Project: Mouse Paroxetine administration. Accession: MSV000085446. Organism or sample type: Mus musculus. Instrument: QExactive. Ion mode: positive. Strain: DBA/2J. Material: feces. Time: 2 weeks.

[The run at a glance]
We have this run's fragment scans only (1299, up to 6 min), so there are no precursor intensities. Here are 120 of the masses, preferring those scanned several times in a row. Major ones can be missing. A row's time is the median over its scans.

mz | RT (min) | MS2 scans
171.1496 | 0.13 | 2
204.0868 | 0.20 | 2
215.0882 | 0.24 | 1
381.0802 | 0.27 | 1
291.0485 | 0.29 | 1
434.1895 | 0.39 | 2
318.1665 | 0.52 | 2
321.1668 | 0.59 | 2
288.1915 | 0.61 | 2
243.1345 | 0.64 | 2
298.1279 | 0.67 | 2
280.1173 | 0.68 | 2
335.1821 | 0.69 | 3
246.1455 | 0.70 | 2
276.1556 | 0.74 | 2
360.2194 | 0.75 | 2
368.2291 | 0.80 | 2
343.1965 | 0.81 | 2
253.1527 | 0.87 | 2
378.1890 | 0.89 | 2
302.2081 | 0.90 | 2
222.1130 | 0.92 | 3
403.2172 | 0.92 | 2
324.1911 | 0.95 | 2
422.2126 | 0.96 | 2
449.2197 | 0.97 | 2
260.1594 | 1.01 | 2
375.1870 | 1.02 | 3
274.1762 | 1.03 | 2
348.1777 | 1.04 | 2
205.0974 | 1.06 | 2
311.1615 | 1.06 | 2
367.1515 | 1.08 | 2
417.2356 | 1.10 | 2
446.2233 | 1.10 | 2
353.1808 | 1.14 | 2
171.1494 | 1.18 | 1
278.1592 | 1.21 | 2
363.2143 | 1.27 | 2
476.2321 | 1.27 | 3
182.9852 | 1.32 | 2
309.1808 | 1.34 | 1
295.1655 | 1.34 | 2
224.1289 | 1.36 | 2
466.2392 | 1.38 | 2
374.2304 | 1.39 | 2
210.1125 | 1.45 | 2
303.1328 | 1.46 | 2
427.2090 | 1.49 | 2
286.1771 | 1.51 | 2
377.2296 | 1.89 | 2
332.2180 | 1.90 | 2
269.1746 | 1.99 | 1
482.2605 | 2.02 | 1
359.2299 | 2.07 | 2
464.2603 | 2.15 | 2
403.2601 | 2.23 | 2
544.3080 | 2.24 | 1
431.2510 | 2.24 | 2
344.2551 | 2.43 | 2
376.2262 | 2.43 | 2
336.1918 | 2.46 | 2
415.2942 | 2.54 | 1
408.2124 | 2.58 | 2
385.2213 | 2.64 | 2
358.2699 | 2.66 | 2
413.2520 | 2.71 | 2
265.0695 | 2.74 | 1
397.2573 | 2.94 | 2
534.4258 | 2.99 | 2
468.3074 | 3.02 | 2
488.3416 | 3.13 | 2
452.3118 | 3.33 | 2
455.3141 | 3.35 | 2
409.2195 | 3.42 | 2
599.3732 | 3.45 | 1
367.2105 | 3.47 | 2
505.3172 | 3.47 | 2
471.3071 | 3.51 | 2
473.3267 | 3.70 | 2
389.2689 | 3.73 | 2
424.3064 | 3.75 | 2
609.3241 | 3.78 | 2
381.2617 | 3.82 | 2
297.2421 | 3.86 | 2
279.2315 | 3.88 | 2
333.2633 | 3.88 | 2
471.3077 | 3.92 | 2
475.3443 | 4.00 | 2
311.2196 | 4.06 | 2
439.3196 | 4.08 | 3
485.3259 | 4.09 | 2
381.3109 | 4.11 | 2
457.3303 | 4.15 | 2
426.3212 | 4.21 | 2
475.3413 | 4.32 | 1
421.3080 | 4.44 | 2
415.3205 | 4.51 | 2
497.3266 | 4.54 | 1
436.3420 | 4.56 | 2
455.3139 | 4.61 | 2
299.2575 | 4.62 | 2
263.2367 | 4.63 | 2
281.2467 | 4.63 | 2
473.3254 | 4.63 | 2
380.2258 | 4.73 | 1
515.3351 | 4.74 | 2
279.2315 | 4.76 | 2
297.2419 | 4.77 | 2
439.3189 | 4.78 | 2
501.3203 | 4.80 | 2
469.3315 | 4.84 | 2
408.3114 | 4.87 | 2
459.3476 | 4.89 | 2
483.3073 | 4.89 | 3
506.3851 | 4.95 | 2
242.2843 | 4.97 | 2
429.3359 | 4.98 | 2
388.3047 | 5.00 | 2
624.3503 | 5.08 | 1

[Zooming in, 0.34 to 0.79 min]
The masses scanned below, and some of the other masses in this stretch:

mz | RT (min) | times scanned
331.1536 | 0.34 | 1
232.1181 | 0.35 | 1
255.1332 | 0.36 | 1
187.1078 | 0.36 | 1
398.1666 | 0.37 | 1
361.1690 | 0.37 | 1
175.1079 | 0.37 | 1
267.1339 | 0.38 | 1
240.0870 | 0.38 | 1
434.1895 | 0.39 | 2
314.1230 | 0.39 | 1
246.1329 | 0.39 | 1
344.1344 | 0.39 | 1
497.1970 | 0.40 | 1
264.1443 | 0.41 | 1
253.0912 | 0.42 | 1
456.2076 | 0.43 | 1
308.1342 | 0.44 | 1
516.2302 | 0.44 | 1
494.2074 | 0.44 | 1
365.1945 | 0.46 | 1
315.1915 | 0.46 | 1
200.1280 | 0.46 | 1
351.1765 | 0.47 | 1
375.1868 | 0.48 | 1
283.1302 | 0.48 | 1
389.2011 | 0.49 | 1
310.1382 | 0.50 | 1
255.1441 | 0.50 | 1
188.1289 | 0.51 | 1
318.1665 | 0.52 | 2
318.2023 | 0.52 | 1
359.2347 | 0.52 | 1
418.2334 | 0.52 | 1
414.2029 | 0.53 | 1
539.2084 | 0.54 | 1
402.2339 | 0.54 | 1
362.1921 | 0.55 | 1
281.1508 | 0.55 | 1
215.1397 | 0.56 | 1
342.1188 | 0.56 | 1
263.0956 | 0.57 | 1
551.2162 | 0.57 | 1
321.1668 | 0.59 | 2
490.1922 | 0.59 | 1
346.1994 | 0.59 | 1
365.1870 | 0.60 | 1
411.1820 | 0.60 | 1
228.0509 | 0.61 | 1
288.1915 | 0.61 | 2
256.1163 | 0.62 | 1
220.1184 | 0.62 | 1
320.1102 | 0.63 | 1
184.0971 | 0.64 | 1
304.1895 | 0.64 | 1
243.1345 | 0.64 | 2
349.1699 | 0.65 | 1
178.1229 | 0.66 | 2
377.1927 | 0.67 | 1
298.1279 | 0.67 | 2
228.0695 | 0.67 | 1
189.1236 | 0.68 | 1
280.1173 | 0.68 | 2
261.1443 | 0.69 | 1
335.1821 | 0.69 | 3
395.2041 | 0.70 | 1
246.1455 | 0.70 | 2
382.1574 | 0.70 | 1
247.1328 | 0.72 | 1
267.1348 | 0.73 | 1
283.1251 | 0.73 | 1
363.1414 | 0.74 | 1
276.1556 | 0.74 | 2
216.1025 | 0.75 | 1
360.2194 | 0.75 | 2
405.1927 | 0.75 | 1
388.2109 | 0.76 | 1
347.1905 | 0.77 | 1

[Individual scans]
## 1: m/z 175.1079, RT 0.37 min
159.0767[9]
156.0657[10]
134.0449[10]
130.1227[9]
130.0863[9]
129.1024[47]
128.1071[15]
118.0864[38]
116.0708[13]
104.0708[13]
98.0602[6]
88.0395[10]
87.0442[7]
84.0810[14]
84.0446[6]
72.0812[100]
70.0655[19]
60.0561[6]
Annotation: Formula C7H14N2O3, ion [M+H]+. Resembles Gly-Val (CC(C)C(NC(=O)CN)C(=O)O) but not peak for peak; possibly an isomer. (Carboxylic acids and derivatives).
Peaks: m/z 70.0655 C4H8N+; m/z 72.0812 C4H10N+; m/z 84.0446 C4H6NO+; m/z 84.0810 C5H10N+; m/z 87.0442 C4H7O2+; m/z 98.0602 C5H8NO+; m/z 104.0708 C4H10NO2+; m/z 116.0708 C5H10NO2+; m/z 118.0864 C5H12NO2+; m/z 159.0767 C6H11N2O3+

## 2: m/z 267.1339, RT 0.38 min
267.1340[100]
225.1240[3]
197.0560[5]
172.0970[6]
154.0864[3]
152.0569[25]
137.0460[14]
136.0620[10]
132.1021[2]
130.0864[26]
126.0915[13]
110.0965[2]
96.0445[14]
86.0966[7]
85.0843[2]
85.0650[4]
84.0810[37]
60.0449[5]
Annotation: Best ion formula, uncertain: C13H19N2O4+. This scan alone may not settle the call. (p = 0.82).
Peaks: m/z 60.0449 C2H6NO+; m/z 84.0810 C5H10N+; m/z 85.0650 C5H9O+; m/z 86.0966 C5H12N+; m/z 96.0445 C5H6NO+; m/z 110.0965 C7H12N+; m/z 126.0915 C7H12NO+; m/z 132.1021 C6H14NO2+; m/z 154.0864 C8H12NO2+; m/z 172.0970 C8H14NO3+; m/z 197.0560 C8H9N2O4+; m/z 225.1240 C11H17N2O3+; m/z 267.1340 C13H19N2O4+ (precursor)
Chance of each structure for C13H19N2O4 [M]+: CC(=O)NC(CCCC[n+]1cccc(O)c1)C(=O)O (in silico), p=0.16; other, p=0.84

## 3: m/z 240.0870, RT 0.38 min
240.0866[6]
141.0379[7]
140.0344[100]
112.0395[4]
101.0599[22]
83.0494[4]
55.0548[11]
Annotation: Ion C11H14NO5+, likely [M+H]+ of C11H13NO5; structure open. (p = 0.95). Class: Pyridines and derivatives.
Peaks: m/z 55.0548 C4H7+; m/z 83.0494 C5H7O+; m/z 101.0599 C5H9O2+; m/z 112.0395 C5H6NO2+; m/z 140.0344 C6H6NO3+; m/z 240.0866 C11H14NO5+ (precursor)

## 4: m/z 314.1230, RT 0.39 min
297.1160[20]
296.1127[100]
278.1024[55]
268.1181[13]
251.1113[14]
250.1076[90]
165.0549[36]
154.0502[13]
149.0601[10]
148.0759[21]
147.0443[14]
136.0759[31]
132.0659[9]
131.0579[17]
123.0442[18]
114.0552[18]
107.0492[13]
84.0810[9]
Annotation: Ion C14H20NO7+, likely [M+H]+ of C14H19NO7; structure open. (p = 1.00). Class: Carboxylic acids and derivatives.
Peaks: m/z 84.0810 C5H10N+; m/z 107.0492 C7H7O+; m/z 114.0552 C5H8NO2+; m/z 123.0442 C7H7O2+; m/z 132.0659 C5H10NO3+; m/z 136.0759 C8H10NO+; m/z 147.0443 C9H7O2+; m/z 148.0759 C9H10NO+; m/z 149.0601 C9H9O2+; m/z 154.0502 C7H8NO3+; m/z 165.0549 C9H9O3+; m/z 250.1076 C13H16NO4+; m/z 268.1181 C13H18NO5+; m/z 278.1024 C14H16NO5+; m/z 296.1127 C14H18NO6+
Chance of each structure for C14H19NO7 [M+H]+: O=C(O)C(Cc1ccc(O)cc1)NCC1(O)OCC(O)C1O (in silico), p=0.13; O=C(O)C(Cc1ccc(O)cc1)NCC(=O)C(O)C(O)CO (in silico), p=0.06; other, p=0.81

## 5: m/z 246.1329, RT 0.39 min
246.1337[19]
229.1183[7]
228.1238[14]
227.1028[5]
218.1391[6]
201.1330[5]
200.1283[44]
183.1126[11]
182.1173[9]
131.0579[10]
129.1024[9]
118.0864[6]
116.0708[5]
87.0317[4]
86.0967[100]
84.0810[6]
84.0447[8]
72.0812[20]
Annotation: The ion is C11H20NO5+. (p = 0.95). Class: Carboxylic acids and derivatives.
Peaks: m/z 72.0812 C4H10N+; m/z 84.0447 C4H6NO+; m/z 84.0810 C5H10N+; m/z 86.0967 C5H12N+; m/z 116.0708 C5H10NO2+; m/z 118.0864 C5H12NO2+; m/z 182.1173 C10H16NO2+; m/z 200.1283 C10H18NO3+; m/z 218.1391 C10H20NO4+; m/z 228.1238 C11H18NO4+; m/z 246.1337 C11H20NO5+ (precursor)

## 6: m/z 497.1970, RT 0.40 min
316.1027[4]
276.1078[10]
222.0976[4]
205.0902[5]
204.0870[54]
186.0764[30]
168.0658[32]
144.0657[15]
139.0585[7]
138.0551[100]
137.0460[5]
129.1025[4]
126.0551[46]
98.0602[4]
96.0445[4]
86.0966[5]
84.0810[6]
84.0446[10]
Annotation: [M+H]+, C19H32N2O13, CC(=O)NC1C(OC2C(CO)OC(O)C(NC(C)=O)C2OC(C)C(=O)O)OC(CO)C(O)C1O, (NAG)(NAM)-None [level 2] A positional isomer or stereoisomer could give the same spectrum. Belongs to Organooxygen compounds.
Peaks: m/z 84.0446 C4H6NO+; m/z 98.0602 C5H8NO+; m/z 126.0551 C6H8NO2+; m/z 138.0551 C7H8NO2+; m/z 144.0657 C6H10NO3+; m/z 168.0658 C8H10NO3+; m/z 186.0764 C8H12NO4+; m/z 204.0870 C8H14NO5+ HexNAc oxonium; m/z 276.1078 C11H18NO7+ (*C1C(CO)OC(O)C(NC(C)=O)C1OC(C)C(=O)O)

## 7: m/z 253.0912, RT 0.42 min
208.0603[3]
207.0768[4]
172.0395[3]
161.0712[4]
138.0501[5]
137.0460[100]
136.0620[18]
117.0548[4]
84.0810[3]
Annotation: Ion C10H13N4O4+, likely [M+H]+ of C10H12N4O4; structure open. (p = 0.75).
Peaks: m/z 137.0460 C5H5N4O+; m/z 161.0712 C9H9N2O+
Chance of each structure for C10H12N4O4 [M+H]+: Deoxyinosine, O=c1[nH]cnc2c1ncn2C1CC(O)C(CO)O1, p=0.20; O=c1[nH]cnc2c1ncn2C1OC(CO)CC1O, p=0.03; other, p=0.77

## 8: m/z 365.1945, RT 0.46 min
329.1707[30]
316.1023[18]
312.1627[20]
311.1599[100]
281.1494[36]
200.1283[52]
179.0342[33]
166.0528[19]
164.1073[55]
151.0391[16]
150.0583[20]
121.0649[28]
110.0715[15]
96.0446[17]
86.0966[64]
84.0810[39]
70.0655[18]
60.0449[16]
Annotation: Ion C15H29N2O8+, likely [M+H]+ of C15H28N2O8; structure open. (p = 0.73).
Peaks: m/z 60.0449 C2H6NO+; m/z 70.0655 C4H8N+; m/z 84.0810 C5H10N+; m/z 86.0966 C5H12N+; m/z 96.0446 C5H6NO+; m/z 121.0649 C8H9O+; m/z 151.0391 C8H7O3+; m/z 164.1073 C10H14NO+; m/z 166.0528 C11H6N2+•; m/z 179.0342 C9H7O4+; m/z 200.1283 C10H18NO3+; m/z 281.1494 C14H21N2O4+; m/z 311.1599 C15H23N2O5+; m/z 329.1707 C15H25N2O6+

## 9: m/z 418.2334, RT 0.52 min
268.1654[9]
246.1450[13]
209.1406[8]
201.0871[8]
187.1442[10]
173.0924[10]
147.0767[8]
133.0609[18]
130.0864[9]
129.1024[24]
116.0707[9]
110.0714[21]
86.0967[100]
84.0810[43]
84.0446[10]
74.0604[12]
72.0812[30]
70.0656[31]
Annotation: Formula candidates: C22H32N3O5+, score 0.24. Fragments with one fitting formula: 116.0707 C5H10NO2+, 86.0967 C5H12N+, 84.0810 C5H10N+, 84.0446 C4H6NO+, 74.0604 C3H8NO+, 72.0812 C4H10N+, 70.0656 C4H8N+. Possible markers: 86.0967 (leucine or isoleucine immonium), 84.0810 (lysine or pipecolate immonium), 70.0656 (proline immonium).

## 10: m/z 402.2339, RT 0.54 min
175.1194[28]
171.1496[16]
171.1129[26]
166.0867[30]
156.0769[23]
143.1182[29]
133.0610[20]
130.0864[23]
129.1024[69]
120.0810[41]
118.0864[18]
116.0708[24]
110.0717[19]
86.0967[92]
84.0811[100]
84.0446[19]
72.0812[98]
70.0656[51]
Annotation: Best ion formula, uncertain: C17H32N5O6+. Another ion of the same compound would help confirm this. (p = 0.84).
Peaks: m/z 70.0656 C4H8N+; m/z 72.0812 C4H10N+; m/z 84.0446 C4H6NO+; m/z 84.0811 C5H10N+; m/z 86.0967 C5H12N+; m/z 110.0717 C5H8N3+; m/z 116.0708 C5H10NO2+; m/z 118.0864 C5H12NO2+; m/z 133.0610 C4H9N2O3+; m/z 143.1182 C7H15N2O+; m/z 156.0769 C6H10N3O2+; m/z 166.0867 C9H12NO2+; m/z 171.1129 C8H15N2O2+; m/z 171.1496 C9H19N2O+; m/z 175.1194 C6H15N4O2+

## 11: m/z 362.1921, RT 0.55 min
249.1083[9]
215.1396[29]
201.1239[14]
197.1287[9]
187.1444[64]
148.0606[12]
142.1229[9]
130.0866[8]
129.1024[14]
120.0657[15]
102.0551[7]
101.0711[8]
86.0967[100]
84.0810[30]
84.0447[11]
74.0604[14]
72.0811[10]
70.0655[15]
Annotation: Ion C15H28N3O7+, likely [M+H]+ of C15H27N3O7; structure open. (p = 0.97). Class: Polypeptides.
Peaks: m/z 70.0655 C4H8N+; m/z 72.0811 C4H10N+; m/z 74.0604 C3H8NO+; m/z 84.0447 C4H6NO+; m/z 84.0810 C5H10N+; m/z 86.0967 C5H12N+; m/z 101.0711 C4H9N2O+; m/z 102.0551 C4H8NO2+; m/z 142.1229 C8H16NO+; m/z 148.0606 C5H10NO4+; m/z 187.1444 C9H19N2O2+; m/z 197.1287 C10H17N2O2+; m/z 201.1239 C9H17N2O3+; m/z 215.1396 C10H19N2O3+; m/z 249.1083 C9H17N2O6+
Chance of each structure for C15H27N3O7 [M+H]+: Leu-Thr-Glu, CC(C)CC(N)C(=O)NC(C(=O)NC(CCC(=O)O)C(=O)O)C(C)O, p=0.12; Ile-Thr-Glu, CCC(C)C(N)C(=O)NC(C(=O)NC(CCC(=O)O)C(=O)O)C(C)O, p=0.09; other, p=0.79

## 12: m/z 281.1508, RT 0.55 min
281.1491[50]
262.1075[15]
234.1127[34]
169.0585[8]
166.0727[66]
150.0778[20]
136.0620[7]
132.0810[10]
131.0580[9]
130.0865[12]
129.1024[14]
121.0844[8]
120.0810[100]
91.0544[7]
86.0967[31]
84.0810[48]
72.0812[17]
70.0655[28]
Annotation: The ion is C14H21N2O4+. (p = 0.96). Class: Carboxylic acids and derivatives.
Peaks: m/z 70.0655 C4H8N+; m/z 72.0812 C4H10N+; m/z 84.0810 C5H10N+; m/z 86.0967 C5H12N+; m/z 91.0544 C7H7+; m/z 132.0810 C9H10N+; m/z 234.1127 C13H16NO3+; m/z 281.1491 C14H21N2O4+ (precursor)

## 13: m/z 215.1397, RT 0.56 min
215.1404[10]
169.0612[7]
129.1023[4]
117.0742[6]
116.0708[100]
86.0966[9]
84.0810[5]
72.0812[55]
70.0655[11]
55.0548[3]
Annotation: Level 2: Valylproline | C10H18N2O3 | [M+H]+ | C1(C(=O)O)CCCN1C(=O)C(N)C(C)C. Compound class: Organic acids and derivatives / Carboxylic acids and derivatives.
Peaks: m/z 55.0548 C4H7+; m/z 70.0655 C4H8N+ pyrrolinium (proline/pyrrolidine immonium); m/z 72.0812 C4H10N+ valine immonium; m/z 84.0810 C5H10N+; m/z 86.0966 C5H12N+; m/z 116.0708 C5H10NO2+ (*N1CCCC1C(=O)O); m/z 215.1404 C10H19N2O3+ (precursor)

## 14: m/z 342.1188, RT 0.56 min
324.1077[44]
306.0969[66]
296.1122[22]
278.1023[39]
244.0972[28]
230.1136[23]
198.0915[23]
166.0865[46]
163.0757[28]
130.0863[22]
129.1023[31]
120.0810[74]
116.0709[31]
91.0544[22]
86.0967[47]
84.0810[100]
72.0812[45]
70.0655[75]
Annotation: Ion C15H20NO8+, likely [M+H]+ of C15H19NO8; structure open. (p = 0.94).
Peaks: m/z 70.0655 C4H8N+; m/z 72.0812 C4H10N+; m/z 84.0810 C5H10N+; m/z 86.0967 C5H12N+; m/z 91.0544 C7H7+; m/z 116.0709 C5H10NO2+; m/z 163.0757 C10H11O2+; m/z 166.0865 C9H12NO2+; m/z 198.0915 C13H12NO+; m/z 244.0972 C14H14NO3+; m/z 278.1023 C14H16NO5+; m/z 296.1122 C14H18NO6+; m/z 306.0969 C15H16NO6+; m/z 324.1077 C15H18NO7+
Chance of each structure for C15H19NO8 [M+H]+: O=C(O)C(Cc1ccccc1)NC(=O)C1OC(O)C(O)C(O)C1O (in silico), p=0.15; O=CC(O)C(O)C(O)C(O)C(=O)NC(Cc1ccccc1)C(=O)O (in silico), p=0.03; other, p=0.82

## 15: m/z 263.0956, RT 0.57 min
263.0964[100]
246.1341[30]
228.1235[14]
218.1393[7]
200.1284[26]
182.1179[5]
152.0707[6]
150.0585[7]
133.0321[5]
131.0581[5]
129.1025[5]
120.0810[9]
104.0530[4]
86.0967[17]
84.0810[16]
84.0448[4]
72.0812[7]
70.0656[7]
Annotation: Best ion formula, uncertain: C12H15N4OS+. This spectrum alone may not be enough to confirm it.

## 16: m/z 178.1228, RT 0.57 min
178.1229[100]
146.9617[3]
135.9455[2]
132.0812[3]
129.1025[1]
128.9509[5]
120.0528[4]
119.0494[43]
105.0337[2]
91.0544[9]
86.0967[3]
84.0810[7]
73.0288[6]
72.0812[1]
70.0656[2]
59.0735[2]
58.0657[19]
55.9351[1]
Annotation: The ion is C11H16NO+. (p = 1.00).
Peaks: m/z 58.0657 C3H8N+; m/z 70.0656 C4H8N+; m/z 84.0810 C5H10N+; m/z 86.0967 C5H12N+; m/z 91.0544 C7H7+; m/z 105.0337 C7H5O+; m/z 119.0494 C8H7O+; m/z 132.0812 C9H10N+; m/z 178.1229 C11H16NO+ (precursor)
Chance of each structure for C11H16NO [M]+: (2-formylphenyl)methyl-trimethylazanium, C[N+](C)(C)Cc1ccccc1C=O, p=0.38; (3-formylphenyl)methyl-trimethylazanium, C[N+](C)(C)Cc1cccc(C=O)c1, p=0.18; trimethyl(phenacyl)azanium, C[N+](C)(C)CC(=O)c1ccccc1, p=0.08; (4-formylphenyl)methyl-trimethylazanium, C[N+](C)(C)Cc1ccc(C=O)cc1, p=0.05; other, p=0.31

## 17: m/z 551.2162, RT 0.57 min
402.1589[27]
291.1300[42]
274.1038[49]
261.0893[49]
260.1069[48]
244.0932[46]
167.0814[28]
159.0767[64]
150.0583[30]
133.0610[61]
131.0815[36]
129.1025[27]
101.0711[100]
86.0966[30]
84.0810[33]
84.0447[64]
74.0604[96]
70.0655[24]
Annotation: Fragments with one fitting formula: 131.0815 C5H11N2O2+, 101.0711 C4H9N2O+, 86.0966 C5H12N+, 84.0810 C5H10N+, 84.0447 C4H6NO+, 74.0604 C3H8NO+, 70.0655 C4H8N+. Possible markers: 86.0966 (leucine or isoleucine immonium), 84.0810 (lysine or pipecolate immonium), 84.0447 (glutamate or glutamine fragment).

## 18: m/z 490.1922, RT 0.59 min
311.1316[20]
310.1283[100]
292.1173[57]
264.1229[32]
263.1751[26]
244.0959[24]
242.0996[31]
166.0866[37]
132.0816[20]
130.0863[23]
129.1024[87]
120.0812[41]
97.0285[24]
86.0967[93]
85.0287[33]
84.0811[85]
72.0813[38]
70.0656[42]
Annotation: Ion C21H32NO12+, likely [M+H]+ of C21H31NO12; structure open. (p = 0.97).
Peaks: m/z 70.0656 C4H8N+; m/z 72.0813 C4H10N+; m/z 84.0811 C5H10N+; m/z 85.0287 C4H5O2+; m/z 86.0967 C5H12N+; m/z 97.0285 C5H5O2+; m/z 132.0816 C9H10N+; m/z 166.0866 C9H12NO2+; m/z 244.0959 C14H14NO3+; m/z 264.1229 C14H18NO4+; m/z 292.1173 C15H18NO5+; m/z 310.1283 C15H20NO6+

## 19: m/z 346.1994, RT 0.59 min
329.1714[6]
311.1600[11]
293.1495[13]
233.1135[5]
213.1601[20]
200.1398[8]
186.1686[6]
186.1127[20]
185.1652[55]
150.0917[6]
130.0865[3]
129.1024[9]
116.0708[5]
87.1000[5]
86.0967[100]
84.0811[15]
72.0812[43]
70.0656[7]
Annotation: Ion C15H28N3O6+, likely [M+H]+ of C15H27N3O6; structure open. (p = 0.99). Class: Polypeptides.
Peaks: m/z 70.0656 C4H8N+; m/z 72.0812 C4H10N+; m/z 84.0811 C5H10N+; m/z 86.0967 C5H12N+; m/z 116.0708 C5H10NO2+; m/z 150.0917 C9H12NO+; m/z 185.1652 C10H21N2O+; m/z 186.1127 C9H16NO3+; m/z 200.1398 C9H18N3O2+; m/z 213.1601 C11H21N2O2+; m/z 233.1135 C9H17N2O5+; m/z 293.1495 C15H21N2O4+; m/z 311.1600 C15H23N2O5+; m/z 329.1714 C15H25N2O6+
Chance of each structure for C15H27N3O6 [M+H]+: Val-Leu-Asp, CC(C)CC(NC(=O)C(N)C(C)C)C(=O)NC(CC(=O)O)C(=O)O, p=0.07; Val-Ile-Asp, CCC(C)C(NC(=O)C(N)C(C)C)C(=O)NC(CC(=O)O)C(=O)O, p=0.04; other, p=0.89

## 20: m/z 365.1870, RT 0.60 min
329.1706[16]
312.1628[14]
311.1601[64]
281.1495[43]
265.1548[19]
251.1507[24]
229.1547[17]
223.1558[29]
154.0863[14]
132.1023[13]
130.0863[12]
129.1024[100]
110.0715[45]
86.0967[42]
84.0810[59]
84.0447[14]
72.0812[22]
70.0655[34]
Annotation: Fragments with one fitting formula: 86.0967 C5H12N+, 84.0810 C5H10N+, 84.0447 C4H6NO+, 72.0812 C4H10N+, 70.0655 C4H8N+. Possible markers: 86.0967 (leucine or isoleucine immonium), 84.0810 (lysine or pipecolate immonium), 70.0655 (proline immonium).

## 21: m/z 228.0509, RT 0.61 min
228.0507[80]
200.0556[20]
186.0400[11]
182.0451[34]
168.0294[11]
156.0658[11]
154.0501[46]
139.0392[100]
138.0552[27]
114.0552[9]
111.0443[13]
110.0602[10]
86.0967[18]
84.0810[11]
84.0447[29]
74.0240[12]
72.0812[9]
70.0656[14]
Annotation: The ion is C9H10NO6+. (p = 0.99). Class: Carboxylic acids and derivatives.
Peaks: m/z 74.0240 C2H4NO2+; m/z 84.0447 C4H6NO+; m/z 110.0602 C6H8NO+; m/z 111.0443 C6H7O2+; m/z 114.0552 C5H8NO2+; m/z 138.0552 C7H8NO2+; m/z 139.0392 C7H7O3+; m/z 154.0501 C7H8NO3+; m/z 156.0658 C7H10NO3+; m/z 168.0294 C7H6NO4+; m/z 182.0451 C8H8NO4+; m/z 186.0400 C7H8NO5+; m/z 200.0556 C8H10NO5+; m/z 228.0507 C9H10NO6+ (precursor)

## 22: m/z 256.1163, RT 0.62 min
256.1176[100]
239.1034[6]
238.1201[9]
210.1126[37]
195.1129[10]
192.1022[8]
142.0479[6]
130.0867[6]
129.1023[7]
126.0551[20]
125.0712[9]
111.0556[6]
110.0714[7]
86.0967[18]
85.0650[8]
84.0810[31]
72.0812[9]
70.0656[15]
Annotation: Best ion formula, uncertain: C12H18NO5+. (p = 0.70).
Peaks: m/z 70.0656 C4H8N+; m/z 72.0812 C4H10N+; m/z 84.0810 C5H10N+; m/z 85.0650 C5H9O+; m/z 86.0967 C5H12N+; m/z 126.0551 C6H8NO2+; m/z 192.1022 C11H14NO2+; m/z 210.1126 C11H16NO3+; m/z 256.1176 C12H18NO5+ (precursor)

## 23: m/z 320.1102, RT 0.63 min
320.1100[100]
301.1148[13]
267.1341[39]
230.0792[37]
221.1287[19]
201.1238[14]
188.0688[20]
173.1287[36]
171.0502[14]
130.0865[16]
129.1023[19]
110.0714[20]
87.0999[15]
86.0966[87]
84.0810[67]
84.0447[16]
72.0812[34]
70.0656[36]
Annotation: Ion C14H19NNaO6+, likely [M+Na]+ of C14H19NO6; structure open. (p = 0.72).
Peaks: m/z 70.0656 C4H8N+; m/z 72.0812 C4H10N+; m/z 84.0447 C4H6NO+; m/z 84.0810 C5H10N+; m/z 86.0966 C5H12N+; m/z 188.0688 C9H11NNaO2+; m/z 230.0792 C11H13NNaO3+; m/z 320.1100 C14H19NNaO6+ (precursor)

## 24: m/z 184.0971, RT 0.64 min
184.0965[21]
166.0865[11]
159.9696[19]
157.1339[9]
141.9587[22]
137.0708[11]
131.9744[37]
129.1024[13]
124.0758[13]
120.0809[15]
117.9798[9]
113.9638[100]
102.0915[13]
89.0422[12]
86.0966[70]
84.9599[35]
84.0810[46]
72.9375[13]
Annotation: Best ion formula, uncertain: C9H14NO3+. Much of the strong signal is not assigned to this ion.

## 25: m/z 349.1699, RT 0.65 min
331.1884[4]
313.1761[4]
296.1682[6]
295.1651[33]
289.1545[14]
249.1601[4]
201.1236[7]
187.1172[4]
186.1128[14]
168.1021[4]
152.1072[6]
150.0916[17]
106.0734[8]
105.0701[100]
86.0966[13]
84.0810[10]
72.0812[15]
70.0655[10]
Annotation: Fragments with one fitting formula: 105.0701 C8H9+, 86.0966 C5H12N+, 84.0810 C5H10N+, 72.0812 C4H10N+, 70.0655 C4H8N+.

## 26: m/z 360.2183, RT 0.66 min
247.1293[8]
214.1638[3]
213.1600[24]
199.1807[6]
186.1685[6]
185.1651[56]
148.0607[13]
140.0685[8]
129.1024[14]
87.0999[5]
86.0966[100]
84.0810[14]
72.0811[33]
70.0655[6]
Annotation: Fragments with one fitting formula: 86.0966 C5H12N+, 84.0810 C5H10N+, 72.0811 C4H10N+, 70.0655 C4H8N+.

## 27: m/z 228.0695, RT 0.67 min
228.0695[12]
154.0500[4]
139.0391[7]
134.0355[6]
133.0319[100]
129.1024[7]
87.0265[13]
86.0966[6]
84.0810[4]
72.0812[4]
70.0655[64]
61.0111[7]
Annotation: Best ion formula, uncertain: C10H14NO3S+. (p = 0.70).
Peaks: m/z 61.0111 C2H5S+; m/z 70.0655 C4H8N+; m/z 84.0810 C5H10N+; m/z 87.0265 C4H7S+; m/z 133.0319 C5H9O2S+; m/z 139.0391 C7H7O3+; m/z 228.0695 C10H14NO3S+ (precursor)
Chance of each structure for C10H14NO3S [M]+: CSCCC(C(=O)O)[n+]1cccc(O)c1 (in silico), p=0.17; other, p=0.83

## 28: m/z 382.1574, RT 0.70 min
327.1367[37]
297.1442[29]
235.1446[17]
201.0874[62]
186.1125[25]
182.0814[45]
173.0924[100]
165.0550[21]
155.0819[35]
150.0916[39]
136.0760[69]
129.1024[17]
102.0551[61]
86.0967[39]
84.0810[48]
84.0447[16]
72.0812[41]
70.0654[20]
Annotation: Fragments with one fitting formula: 102.0551 C4H8NO2+, 86.0967 C5H12N+, 84.0810 C5H10N+, 84.0447 C4H6NO+, 72.0812 C4H10N+, 70.0654 C4H8N+. Possible markers: 86.0967 (leucine or isoleucine immonium), 84.0810 (lysine or pipecolate immonium), 84.0447 (glutamate or glutamine fragment).

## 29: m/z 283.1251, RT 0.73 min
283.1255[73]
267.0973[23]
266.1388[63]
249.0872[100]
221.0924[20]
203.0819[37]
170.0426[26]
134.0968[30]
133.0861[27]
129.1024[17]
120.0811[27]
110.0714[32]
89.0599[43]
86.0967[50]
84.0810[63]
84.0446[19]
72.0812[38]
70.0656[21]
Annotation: Ion C11H20N2NaO5+, likely [M+Na]+ of C11H20N2O5; structure open. (p = 0.88). Class: Carboxylic acids and derivatives.
Peaks: m/z 70.0656 C4H8N+; m/z 72.0812 C4H10N+; m/z 84.0446 C4H6NO+; m/z 84.0810 C5H10N+; m/z 86.0967 C5H12N+; m/z 89.0599 C4H9O2+; m/z 133.0861 C6H13O3+; m/z 134.0968 C9H12N+; m/z 170.0426 C5H9NNaO4+; m/z 267.0973 C10H16N2NaO5+; m/z 283.1255 C11H20N2NaO5+ (precursor)

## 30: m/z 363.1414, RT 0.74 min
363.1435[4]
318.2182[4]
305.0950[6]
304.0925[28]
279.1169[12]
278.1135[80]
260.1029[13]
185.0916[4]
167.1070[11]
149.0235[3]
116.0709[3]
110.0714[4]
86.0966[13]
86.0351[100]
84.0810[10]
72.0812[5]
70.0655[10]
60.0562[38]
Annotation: Fragments with one fitting formula: 86.0966 C5H12N+, 84.0810 C5H10N+, 70.0655 C4H8N+.

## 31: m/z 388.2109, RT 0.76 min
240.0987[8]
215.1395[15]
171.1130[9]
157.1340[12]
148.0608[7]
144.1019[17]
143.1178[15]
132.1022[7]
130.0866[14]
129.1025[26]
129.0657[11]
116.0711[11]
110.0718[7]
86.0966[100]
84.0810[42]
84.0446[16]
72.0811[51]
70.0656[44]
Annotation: Fragments with one fitting formula: 129.0657 C5H9N2O2+, 116.0711 C5H10NO2+, 86.0966 C5H12N+, 84.0810 C5H10N+, 84.0446 C4H6NO+, 72.0811 C4H10N+, 70.0656 C4H8N+. Possible markers: 86.0966 (leucine or isoleucine immonium), 84.0810 (lysine or pipecolate immonium), 84.0446 (glutamate or glutamine fragment).

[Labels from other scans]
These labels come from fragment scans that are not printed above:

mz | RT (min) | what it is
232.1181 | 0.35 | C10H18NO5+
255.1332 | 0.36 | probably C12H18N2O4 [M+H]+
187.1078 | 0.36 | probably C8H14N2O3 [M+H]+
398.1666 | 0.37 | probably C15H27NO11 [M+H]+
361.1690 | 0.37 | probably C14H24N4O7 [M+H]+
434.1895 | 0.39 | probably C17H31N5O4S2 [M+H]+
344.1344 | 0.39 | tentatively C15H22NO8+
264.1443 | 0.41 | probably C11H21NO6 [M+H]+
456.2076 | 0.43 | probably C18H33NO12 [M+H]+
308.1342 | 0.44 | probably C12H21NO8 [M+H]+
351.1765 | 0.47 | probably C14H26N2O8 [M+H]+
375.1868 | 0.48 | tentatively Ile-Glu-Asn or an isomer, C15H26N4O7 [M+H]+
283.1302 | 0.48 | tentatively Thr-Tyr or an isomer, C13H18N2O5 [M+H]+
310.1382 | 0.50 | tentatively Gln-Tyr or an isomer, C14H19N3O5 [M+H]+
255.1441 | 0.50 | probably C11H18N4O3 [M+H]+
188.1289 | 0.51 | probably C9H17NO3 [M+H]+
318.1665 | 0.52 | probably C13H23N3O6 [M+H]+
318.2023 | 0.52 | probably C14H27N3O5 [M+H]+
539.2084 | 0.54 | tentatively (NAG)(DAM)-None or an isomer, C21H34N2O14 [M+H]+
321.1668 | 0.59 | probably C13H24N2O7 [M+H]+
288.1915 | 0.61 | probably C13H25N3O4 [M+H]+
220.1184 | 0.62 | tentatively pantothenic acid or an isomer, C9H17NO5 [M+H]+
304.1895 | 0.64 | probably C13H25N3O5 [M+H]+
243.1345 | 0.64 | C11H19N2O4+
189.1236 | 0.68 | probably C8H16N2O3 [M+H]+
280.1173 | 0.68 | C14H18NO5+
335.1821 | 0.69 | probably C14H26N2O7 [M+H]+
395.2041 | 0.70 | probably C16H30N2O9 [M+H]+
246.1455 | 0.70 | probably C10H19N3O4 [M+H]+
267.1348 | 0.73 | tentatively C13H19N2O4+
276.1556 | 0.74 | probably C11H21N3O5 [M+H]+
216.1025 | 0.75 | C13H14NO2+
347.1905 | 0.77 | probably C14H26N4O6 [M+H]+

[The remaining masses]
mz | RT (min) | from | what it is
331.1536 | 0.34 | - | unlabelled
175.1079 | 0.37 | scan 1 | tentatively Gly-Val or an isomer, C7H14N2O3 [M+H]+
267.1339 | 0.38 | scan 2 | tentatively C13H19N2O4+
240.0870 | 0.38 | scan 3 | probably C11H13NO5 [M+H]+
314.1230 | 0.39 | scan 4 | probably C14H19NO7 [M+H]+
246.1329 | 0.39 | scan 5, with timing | probably [M+H-H2O]+ of the molecule that gives 264.1443 (C11H21NO6)
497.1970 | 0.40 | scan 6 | putatively (NAG)(NAM)-None, C19H32N2O13 [M+H]+
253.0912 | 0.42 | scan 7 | probably C10H12N4O4 [M+H]+
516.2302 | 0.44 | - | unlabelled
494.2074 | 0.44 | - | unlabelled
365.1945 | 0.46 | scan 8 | probably C15H28N2O8 [M+H]+
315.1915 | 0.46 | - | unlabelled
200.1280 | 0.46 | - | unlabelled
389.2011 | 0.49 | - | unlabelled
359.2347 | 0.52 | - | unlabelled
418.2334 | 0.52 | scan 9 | unlabelled
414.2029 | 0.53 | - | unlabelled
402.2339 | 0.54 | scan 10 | tentatively C17H32N5O6+
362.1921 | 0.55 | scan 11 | probably C15H27N3O7 [M+H]+
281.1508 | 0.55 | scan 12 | C14H21N2O4+
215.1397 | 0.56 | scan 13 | putatively Valylproline, C10H18N2O3 [M+H]+
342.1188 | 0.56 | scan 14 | probably C15H19NO8 [M+H]+
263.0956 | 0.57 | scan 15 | tentatively C12H15N4OS+
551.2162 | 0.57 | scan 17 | unlabelled
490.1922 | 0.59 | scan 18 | probably C21H31NO12 [M+H]+
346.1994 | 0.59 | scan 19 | probably C15H27N3O6 [M+H]+
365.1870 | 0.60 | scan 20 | unlabelled
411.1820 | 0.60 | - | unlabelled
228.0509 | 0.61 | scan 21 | C9H10NO6+
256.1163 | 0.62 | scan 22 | tentatively C12H18NO5+
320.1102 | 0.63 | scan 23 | probably C14H19NO6 [M+Na]+
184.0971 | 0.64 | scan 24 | tentatively C9H14NO3+ (the spectrum may be mixed)
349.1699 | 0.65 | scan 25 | unlabelled
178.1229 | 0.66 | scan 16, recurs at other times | C11H16NO+ (perhaps background, or a peak's tail)
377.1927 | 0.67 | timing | probably [M+H-H2O]+ of the molecule that gives 395.2041 (C16H30N2O9)
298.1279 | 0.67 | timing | probably [M+H]+ of the molecule that gives 320.1102 (C14H19NO6)
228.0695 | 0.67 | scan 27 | tentatively C10H14NO3S+
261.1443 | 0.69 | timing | probably [M+H]+ of the molecule that gives 283.1251 (C11H20N2O5)
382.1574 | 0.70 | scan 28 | unlabelled
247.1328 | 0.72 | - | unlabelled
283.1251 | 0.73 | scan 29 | probably C11H20N2O5 [M+Na]+
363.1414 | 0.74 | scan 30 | unlabelled
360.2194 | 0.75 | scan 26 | unlabelled
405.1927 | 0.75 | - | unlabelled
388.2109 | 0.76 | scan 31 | unlabelled

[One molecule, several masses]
- At 0.41 min, 2 masses probably come from one molecule, C11H21NO6: 264.1443 [M+H]+ and 246.1329 [M+H-H2O]+.
- At 0.63 min, 2 masses probably come from one molecule, C14H19NO6: 320.1102 [M+Na]+ and 298.1279 [M+H]+.
- At 0.70 min, 2 masses probably come from one molecule, C16H30N2O9: 395.2041 [M+H]+ and 377.1927 [M+H-H2O]+.
- At 0.73 min, 2 masses probably come from one molecule, C11H20N2O5: 283.1251 [M+Na]+ and 261.1443 [M+H]+.